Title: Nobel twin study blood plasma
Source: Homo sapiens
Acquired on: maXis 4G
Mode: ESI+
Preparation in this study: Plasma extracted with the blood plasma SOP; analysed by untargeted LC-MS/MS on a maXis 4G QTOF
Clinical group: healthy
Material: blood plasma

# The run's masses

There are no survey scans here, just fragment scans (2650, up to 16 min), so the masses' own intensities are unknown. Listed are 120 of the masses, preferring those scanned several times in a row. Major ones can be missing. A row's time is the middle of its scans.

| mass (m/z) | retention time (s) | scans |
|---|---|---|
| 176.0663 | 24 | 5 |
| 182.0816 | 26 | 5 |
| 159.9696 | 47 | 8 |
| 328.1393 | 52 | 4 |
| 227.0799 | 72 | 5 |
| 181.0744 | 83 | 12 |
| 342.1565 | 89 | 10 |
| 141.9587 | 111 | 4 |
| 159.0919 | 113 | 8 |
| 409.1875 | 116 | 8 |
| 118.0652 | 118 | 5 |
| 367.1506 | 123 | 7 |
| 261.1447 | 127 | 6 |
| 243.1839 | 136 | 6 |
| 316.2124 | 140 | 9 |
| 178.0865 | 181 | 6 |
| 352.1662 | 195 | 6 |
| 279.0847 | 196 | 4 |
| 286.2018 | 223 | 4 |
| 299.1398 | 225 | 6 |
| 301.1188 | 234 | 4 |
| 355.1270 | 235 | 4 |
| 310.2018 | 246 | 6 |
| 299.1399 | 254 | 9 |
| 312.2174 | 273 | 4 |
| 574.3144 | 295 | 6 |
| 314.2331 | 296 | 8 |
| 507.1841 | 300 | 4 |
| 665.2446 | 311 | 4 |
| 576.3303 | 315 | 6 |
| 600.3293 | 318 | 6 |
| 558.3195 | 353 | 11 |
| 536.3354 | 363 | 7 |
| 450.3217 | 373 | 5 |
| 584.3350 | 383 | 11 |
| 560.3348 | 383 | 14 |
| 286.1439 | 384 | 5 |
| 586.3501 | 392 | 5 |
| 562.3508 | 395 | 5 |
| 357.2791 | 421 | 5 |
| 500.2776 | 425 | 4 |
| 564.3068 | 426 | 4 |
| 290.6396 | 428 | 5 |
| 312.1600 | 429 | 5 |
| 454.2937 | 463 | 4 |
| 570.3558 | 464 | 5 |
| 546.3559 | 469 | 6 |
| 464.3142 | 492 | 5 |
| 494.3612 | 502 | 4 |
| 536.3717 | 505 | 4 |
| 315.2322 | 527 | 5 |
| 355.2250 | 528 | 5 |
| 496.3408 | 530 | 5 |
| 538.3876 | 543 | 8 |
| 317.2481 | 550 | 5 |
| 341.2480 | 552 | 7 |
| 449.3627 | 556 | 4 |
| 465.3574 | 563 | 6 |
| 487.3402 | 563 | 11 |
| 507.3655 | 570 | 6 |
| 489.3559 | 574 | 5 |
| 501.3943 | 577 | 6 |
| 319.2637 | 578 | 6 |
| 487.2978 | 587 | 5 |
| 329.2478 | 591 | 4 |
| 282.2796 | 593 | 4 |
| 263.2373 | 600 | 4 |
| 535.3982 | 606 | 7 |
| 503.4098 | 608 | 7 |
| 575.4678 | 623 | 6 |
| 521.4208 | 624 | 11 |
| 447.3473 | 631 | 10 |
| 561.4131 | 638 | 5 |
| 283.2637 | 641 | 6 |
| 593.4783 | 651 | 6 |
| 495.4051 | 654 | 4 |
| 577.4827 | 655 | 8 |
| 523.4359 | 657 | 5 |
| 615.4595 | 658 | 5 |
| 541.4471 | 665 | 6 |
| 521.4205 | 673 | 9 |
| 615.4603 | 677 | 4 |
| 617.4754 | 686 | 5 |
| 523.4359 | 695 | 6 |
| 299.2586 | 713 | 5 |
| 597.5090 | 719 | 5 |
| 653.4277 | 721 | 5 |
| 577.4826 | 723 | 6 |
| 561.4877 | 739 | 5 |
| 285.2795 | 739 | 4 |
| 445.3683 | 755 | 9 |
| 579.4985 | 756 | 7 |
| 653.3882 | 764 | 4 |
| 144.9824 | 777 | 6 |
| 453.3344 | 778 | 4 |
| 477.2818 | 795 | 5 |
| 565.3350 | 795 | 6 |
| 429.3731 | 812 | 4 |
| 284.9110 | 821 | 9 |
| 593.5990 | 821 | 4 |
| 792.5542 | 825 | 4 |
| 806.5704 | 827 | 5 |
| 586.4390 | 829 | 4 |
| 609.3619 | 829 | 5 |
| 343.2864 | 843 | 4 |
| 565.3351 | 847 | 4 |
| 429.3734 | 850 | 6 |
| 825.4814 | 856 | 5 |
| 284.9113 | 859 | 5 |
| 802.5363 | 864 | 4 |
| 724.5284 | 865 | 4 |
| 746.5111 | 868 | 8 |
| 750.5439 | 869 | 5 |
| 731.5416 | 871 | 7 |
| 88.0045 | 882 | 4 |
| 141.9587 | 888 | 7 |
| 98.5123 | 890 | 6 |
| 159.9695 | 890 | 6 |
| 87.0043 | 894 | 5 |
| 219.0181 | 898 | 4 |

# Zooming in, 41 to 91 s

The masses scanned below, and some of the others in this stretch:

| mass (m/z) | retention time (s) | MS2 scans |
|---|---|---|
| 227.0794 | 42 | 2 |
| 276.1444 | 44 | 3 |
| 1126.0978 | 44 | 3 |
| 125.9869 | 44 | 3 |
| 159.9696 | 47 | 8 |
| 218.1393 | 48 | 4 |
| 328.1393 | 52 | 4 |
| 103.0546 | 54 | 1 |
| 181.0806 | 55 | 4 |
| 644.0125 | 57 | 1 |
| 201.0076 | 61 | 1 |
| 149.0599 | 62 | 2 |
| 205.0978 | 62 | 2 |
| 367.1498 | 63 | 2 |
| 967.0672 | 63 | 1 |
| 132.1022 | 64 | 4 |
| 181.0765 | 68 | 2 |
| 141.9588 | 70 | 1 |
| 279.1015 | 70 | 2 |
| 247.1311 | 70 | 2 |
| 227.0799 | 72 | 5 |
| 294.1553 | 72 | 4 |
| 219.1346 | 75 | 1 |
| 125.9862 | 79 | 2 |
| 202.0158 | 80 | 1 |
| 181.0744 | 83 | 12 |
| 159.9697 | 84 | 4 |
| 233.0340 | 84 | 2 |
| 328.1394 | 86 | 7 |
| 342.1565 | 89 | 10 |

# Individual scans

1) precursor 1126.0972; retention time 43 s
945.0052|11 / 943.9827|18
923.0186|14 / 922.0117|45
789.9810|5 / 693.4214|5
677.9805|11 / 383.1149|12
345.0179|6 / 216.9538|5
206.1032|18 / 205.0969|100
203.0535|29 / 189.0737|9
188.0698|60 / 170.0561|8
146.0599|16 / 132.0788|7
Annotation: Precursor loses C8H13NO5 to 923.0186. Low-mass fragments fit 170.0561 C6H8N3O3+. No confident formula. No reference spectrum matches.

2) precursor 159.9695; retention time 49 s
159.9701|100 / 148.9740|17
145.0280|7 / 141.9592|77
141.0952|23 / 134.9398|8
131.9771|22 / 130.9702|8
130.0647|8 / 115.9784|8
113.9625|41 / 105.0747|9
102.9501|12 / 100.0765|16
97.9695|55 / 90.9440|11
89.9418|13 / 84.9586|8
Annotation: Likely inorganic or metal-containing ion. Confidence 0.65.

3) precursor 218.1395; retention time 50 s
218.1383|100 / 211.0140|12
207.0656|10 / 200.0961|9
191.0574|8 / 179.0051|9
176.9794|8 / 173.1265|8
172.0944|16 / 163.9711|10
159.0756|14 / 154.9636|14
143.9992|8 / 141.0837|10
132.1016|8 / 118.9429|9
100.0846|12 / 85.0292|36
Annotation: Best ion formula, uncertain: C10H20NO4+.

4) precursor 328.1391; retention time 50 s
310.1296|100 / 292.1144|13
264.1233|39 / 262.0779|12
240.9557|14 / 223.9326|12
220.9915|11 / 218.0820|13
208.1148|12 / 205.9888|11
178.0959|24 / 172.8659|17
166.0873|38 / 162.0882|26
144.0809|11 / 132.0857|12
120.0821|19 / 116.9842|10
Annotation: Ion C15H22NO7+, likely [M+H]+ of C15H21NO7; structure open. Confidence 0.78.
Peak formulas, by exact mass: m/z 144.0809 C10H10N+; m/z 166.0873 C9H12NO2+; m/z 218.0820 C12H12NO3+; m/z 264.1233 C14H18NO4+ loss of CH2O2 + H2O; m/z 310.1296 C15H20NO6+ loss of H2O

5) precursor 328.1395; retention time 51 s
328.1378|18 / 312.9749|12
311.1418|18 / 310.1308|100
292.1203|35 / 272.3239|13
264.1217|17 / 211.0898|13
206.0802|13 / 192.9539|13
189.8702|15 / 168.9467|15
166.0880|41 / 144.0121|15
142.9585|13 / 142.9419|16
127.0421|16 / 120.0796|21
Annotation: The ion is C15H22NO7+.

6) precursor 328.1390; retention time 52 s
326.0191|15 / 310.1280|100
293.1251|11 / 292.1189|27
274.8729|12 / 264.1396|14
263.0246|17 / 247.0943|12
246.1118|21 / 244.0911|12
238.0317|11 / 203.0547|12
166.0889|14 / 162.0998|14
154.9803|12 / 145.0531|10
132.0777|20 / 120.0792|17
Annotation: Best ion formula, uncertain: C15H22NO7+. Confidence 0.86.
Peak formulas, by exact mass: m/z 145.0531 C9H7NO+•; m/z 203.0547 C8H11O6+; m/z 246.1118 C14H16NO3+; m/z 292.1189 C15H18NO5+ loss of 2 H2O; m/z 310.1280 C15H20NO6+ loss of H2O

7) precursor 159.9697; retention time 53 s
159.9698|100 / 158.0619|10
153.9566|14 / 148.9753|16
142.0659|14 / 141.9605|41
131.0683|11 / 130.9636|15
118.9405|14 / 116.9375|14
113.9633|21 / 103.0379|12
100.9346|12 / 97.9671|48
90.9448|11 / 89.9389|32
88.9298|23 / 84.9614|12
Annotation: Likely inorganic or metal-containing ion. Confidence 0.65.

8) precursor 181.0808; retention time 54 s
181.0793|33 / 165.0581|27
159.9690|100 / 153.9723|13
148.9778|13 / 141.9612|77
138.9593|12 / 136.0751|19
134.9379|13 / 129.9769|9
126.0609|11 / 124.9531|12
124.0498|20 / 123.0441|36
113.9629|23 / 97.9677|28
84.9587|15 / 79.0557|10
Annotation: No confident formula. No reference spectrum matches.

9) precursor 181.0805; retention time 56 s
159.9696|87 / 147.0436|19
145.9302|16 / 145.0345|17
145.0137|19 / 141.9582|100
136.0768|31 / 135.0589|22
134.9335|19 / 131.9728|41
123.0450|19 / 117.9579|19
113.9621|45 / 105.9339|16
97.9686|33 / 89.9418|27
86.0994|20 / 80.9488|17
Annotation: No confident formula. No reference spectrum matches.

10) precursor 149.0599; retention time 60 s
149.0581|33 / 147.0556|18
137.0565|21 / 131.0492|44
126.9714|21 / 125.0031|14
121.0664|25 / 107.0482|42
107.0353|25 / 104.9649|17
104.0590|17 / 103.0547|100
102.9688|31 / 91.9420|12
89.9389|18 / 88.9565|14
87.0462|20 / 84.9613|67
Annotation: The ion is C9H9O2+. This scan alone may not settle the call. Some main peaks are unassigned, so the spectrum may be mixed.

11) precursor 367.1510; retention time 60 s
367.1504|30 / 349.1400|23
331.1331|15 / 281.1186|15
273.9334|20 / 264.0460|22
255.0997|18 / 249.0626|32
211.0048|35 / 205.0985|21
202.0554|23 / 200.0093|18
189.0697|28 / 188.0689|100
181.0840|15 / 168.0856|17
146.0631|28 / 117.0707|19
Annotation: Best ion formula, uncertain: C17H23N2O7+. This scan alone may not settle the call.

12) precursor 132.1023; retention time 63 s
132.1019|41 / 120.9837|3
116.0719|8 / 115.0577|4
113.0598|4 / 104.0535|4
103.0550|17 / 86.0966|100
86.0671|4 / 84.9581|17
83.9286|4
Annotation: Tentatively Leucine, CC(C)CC(N)C(=O)O or a related isomer (C6H13NO2, [M+H]+). Confidence 0.59.
Peak formulas, by exact mass: m/z 86.0966 C5H12N+ loss of CH2O2; m/z 132.1019 C6H14NO2+ (precursor)

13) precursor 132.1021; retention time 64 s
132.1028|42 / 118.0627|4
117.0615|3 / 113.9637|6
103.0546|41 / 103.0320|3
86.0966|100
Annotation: Tentatively Leucine, CC(C)CC(N)C(=O)O or a related isomer (C6H13NO2, [M+H]+). This scan alone may not settle the call. Confidence 0.56.
Peak formulas, by exact mass: m/z 86.0966 C5H12N+ loss of CH2O2; m/z 132.1028 C6H14NO2+ (precursor)

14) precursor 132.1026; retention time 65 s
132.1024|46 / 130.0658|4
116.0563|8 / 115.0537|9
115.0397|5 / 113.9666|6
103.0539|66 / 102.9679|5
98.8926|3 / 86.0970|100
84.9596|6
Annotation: Ion C6H14NO2+, likely [M+H]+ of C6H13NO2; structure open. This scan alone may not settle the call. Confidence 0.83.
Possible structures for C6H13NO2 [M+H]+ (probability): Leucine, CC(C)CC(N)C(=O)O, p=47%; not listed, p=53%
Peak formulas, by exact mass: m/z 86.0970 C5H12N+ loss of CH2O2; m/z 132.1024 C6H14NO2+ (precursor)

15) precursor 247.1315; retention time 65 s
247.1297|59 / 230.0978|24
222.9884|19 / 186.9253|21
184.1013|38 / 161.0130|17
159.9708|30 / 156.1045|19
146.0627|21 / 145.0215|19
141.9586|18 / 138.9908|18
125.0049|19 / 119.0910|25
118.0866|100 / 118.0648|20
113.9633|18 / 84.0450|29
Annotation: Low-mass fragments fit 84.0450 C4H6NO+. Often a marker: 84.0450 (glutamate or glutamine fragment); isomers are possible. No confident formula. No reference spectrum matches.

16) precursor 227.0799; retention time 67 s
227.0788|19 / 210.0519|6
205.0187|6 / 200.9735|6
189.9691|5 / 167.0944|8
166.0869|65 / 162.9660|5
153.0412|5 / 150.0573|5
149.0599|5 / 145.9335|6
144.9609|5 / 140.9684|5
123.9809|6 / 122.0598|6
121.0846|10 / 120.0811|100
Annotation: Ion C11H12N2NaO2+, likely [M+Na]+ of C11H12N2O2; structure open. Another ion of the same compound would help confirm this. Confidence 0.78.
Peak formulas, by exact mass: m/z 120.0811 C8H10N+; m/z 122.0598 C7H8NO+; m/z 149.0599 C9H9O2+ loss of C2H3N2Na; m/z 210.0519 C11H9NNaO2+ loss of NH3; m/z 227.0788 C11H12N2NaO2+ (precursor)

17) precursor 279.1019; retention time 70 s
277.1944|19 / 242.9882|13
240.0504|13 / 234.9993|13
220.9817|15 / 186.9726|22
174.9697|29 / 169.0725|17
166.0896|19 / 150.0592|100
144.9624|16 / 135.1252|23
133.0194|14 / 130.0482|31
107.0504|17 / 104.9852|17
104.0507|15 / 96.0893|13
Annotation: The ion is C10H19N2O5S+. This scan alone may not settle the call.

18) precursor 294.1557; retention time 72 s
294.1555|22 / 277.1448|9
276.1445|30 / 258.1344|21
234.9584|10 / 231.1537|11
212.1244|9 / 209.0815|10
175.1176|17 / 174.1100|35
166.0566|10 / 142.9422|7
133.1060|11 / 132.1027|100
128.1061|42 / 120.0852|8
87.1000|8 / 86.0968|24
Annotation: Best ion formula, uncertain: C12H24NO7+. Confidence 0.63.
Peak formulas, by exact mass: m/z 86.0968 C5H12N+; m/z 128.1061 C7H14NO+; m/z 132.1027 C6H14NO2+; m/z 209.0815 C11H13O4+; m/z 258.1344 C12H20NO5+ loss of 2 H2O; m/z 276.1445 C12H22NO6+ loss of H2O; m/z 294.1555 C12H24NO7+ (precursor)

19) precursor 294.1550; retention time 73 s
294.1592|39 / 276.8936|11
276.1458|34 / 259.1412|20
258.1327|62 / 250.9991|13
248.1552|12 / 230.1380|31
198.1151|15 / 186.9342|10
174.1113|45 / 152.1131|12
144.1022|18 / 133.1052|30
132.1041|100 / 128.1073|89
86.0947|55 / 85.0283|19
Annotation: The ion is C12H24NO7+. This scan alone may not settle the call.

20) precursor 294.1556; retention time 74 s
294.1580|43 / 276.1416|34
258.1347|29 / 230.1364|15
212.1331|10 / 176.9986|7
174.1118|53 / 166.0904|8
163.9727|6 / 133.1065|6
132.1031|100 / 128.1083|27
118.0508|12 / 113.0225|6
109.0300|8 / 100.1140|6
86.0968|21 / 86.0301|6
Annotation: The ion is C12H24NO7+. This scan alone may not settle the call.

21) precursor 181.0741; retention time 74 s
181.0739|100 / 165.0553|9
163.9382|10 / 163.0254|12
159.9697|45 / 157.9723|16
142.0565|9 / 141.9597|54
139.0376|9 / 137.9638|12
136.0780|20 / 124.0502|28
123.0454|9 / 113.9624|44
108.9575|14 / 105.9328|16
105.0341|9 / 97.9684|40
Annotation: Likely inorganic or metal-containing ion. This scan alone may not settle the call. Confidence 0.78.

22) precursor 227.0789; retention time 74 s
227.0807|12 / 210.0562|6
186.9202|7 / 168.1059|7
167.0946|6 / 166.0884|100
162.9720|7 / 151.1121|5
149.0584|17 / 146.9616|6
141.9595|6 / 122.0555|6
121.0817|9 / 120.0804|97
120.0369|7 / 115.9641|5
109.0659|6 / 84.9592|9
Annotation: Best ion formula, uncertain: C11H12N2NaO2+. Another ion of the same compound would help confirm this. Confidence 0.76.
Peak formulas, by exact mass: m/z 109.0659 C7H9O+; m/z 120.0804 C8H10N+; m/z 149.0584 C7H10NaO2+ loss of C4H2N2; m/z 227.0807 C11H12N2NaO2+ (precursor)

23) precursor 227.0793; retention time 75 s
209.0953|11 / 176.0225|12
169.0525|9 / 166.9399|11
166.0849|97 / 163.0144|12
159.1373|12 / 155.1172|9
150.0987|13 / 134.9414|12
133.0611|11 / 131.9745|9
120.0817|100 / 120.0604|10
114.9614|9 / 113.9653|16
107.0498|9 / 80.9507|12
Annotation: The ion is C11H12N2NaO2+. Another ion of the same compound would help confirm this.

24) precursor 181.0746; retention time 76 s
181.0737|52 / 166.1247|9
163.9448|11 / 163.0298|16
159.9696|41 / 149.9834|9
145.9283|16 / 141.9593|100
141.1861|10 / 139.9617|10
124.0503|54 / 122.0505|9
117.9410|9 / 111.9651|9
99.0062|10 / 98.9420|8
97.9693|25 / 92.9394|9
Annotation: Likely inorganic or metal-containing ion. This scan alone may not settle the call. Confidence 0.78.

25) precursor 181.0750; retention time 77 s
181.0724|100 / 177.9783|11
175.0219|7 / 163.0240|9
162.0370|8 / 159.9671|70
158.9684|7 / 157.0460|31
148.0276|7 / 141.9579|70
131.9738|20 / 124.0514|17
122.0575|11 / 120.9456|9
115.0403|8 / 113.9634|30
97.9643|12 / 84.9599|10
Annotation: Likely inorganic or metal-containing ion. This scan alone may not settle the call. Confidence 0.68.

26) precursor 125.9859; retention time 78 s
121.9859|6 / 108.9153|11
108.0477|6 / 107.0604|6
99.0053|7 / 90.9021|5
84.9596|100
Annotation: Best ion formula, uncertain: CH4NO4S+. May be an in-source fragment. Some main peaks are unassigned, so the spectrum may be mixed.

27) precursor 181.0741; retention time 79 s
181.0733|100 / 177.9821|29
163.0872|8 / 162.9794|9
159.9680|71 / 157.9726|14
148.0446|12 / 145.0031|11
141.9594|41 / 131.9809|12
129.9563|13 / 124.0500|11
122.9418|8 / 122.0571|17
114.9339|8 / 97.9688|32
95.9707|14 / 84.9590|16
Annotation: Likely inorganic or metal-containing ion. This scan alone may not settle the call. Confidence 0.78.

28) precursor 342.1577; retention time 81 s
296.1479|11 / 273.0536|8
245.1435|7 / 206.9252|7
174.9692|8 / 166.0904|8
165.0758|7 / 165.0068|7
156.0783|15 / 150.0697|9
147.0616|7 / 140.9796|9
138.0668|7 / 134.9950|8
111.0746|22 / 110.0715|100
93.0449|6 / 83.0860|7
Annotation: Best ion formula, uncertain: C17H20N5O3+. Confidence 0.89. Likely class: Carboxylic acids and derivatives. This scan alone may not settle the call.
Peak formulas, by exact mass: m/z 83.0860 C6H11+; m/z 93.0449 C5H5N2+; m/z 110.0715 C5H8N3+; m/z 138.0668 C6H8N3O+

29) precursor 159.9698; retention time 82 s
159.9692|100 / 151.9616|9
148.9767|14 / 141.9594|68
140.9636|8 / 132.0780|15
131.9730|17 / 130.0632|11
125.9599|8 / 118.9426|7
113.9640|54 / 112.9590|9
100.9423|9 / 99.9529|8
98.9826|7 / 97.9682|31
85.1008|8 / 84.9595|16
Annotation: Likely inorganic or metal-containing ion. Confidence 0.80.

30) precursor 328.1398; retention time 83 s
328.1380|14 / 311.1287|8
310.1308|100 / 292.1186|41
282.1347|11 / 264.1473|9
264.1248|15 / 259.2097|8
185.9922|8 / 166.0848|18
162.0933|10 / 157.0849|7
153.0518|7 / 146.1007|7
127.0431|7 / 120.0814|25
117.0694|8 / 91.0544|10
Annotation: Ion C15H22NO7+, likely [M+H]+ of C15H21NO7; structure open.

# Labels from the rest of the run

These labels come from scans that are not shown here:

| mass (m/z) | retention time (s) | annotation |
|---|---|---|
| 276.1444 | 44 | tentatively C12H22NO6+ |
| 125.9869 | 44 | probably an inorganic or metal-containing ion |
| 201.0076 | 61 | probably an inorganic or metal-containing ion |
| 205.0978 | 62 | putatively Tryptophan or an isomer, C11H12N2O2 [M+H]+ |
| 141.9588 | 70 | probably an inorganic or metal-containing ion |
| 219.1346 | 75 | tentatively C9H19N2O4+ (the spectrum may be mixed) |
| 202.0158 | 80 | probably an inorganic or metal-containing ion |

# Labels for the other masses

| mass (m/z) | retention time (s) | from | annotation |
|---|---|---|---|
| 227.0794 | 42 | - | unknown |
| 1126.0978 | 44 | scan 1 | unknown |
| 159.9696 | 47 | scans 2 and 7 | probably an inorganic or metal-containing ion |
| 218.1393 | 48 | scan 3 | tentatively C10H20NO4+ |
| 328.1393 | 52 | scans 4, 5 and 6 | probably C15H21NO7 [M+H]+ |
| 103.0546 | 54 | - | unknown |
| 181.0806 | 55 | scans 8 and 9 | unknown |
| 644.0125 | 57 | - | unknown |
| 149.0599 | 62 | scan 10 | probably C9H9O2+ (the spectrum may be mixed) |
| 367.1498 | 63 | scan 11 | tentatively C17H23N2O7+ |
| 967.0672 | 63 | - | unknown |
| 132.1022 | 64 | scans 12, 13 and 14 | tentatively Leucine or an isomer, C6H13NO2 [M+H]+ |
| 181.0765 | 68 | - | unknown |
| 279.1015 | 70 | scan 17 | probably C10H19N2O5S+ |
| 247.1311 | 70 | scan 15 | unknown |
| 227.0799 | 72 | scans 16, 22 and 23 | probably C11H12N2O2 [M+Na]+ |
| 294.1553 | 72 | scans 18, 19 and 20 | tentatively C12H24NO7+ |
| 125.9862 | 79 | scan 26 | tentatively CH4NO4S+ (the spectrum may be mixed) |
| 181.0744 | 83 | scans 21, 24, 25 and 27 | probably an inorganic or metal-containing ion |
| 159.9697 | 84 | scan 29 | probably an inorganic or metal-containing ion |
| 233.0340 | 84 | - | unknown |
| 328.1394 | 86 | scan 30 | probably C15H21NO7 [M+H]+ |
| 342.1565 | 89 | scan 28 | tentatively C17H20N5O3+ |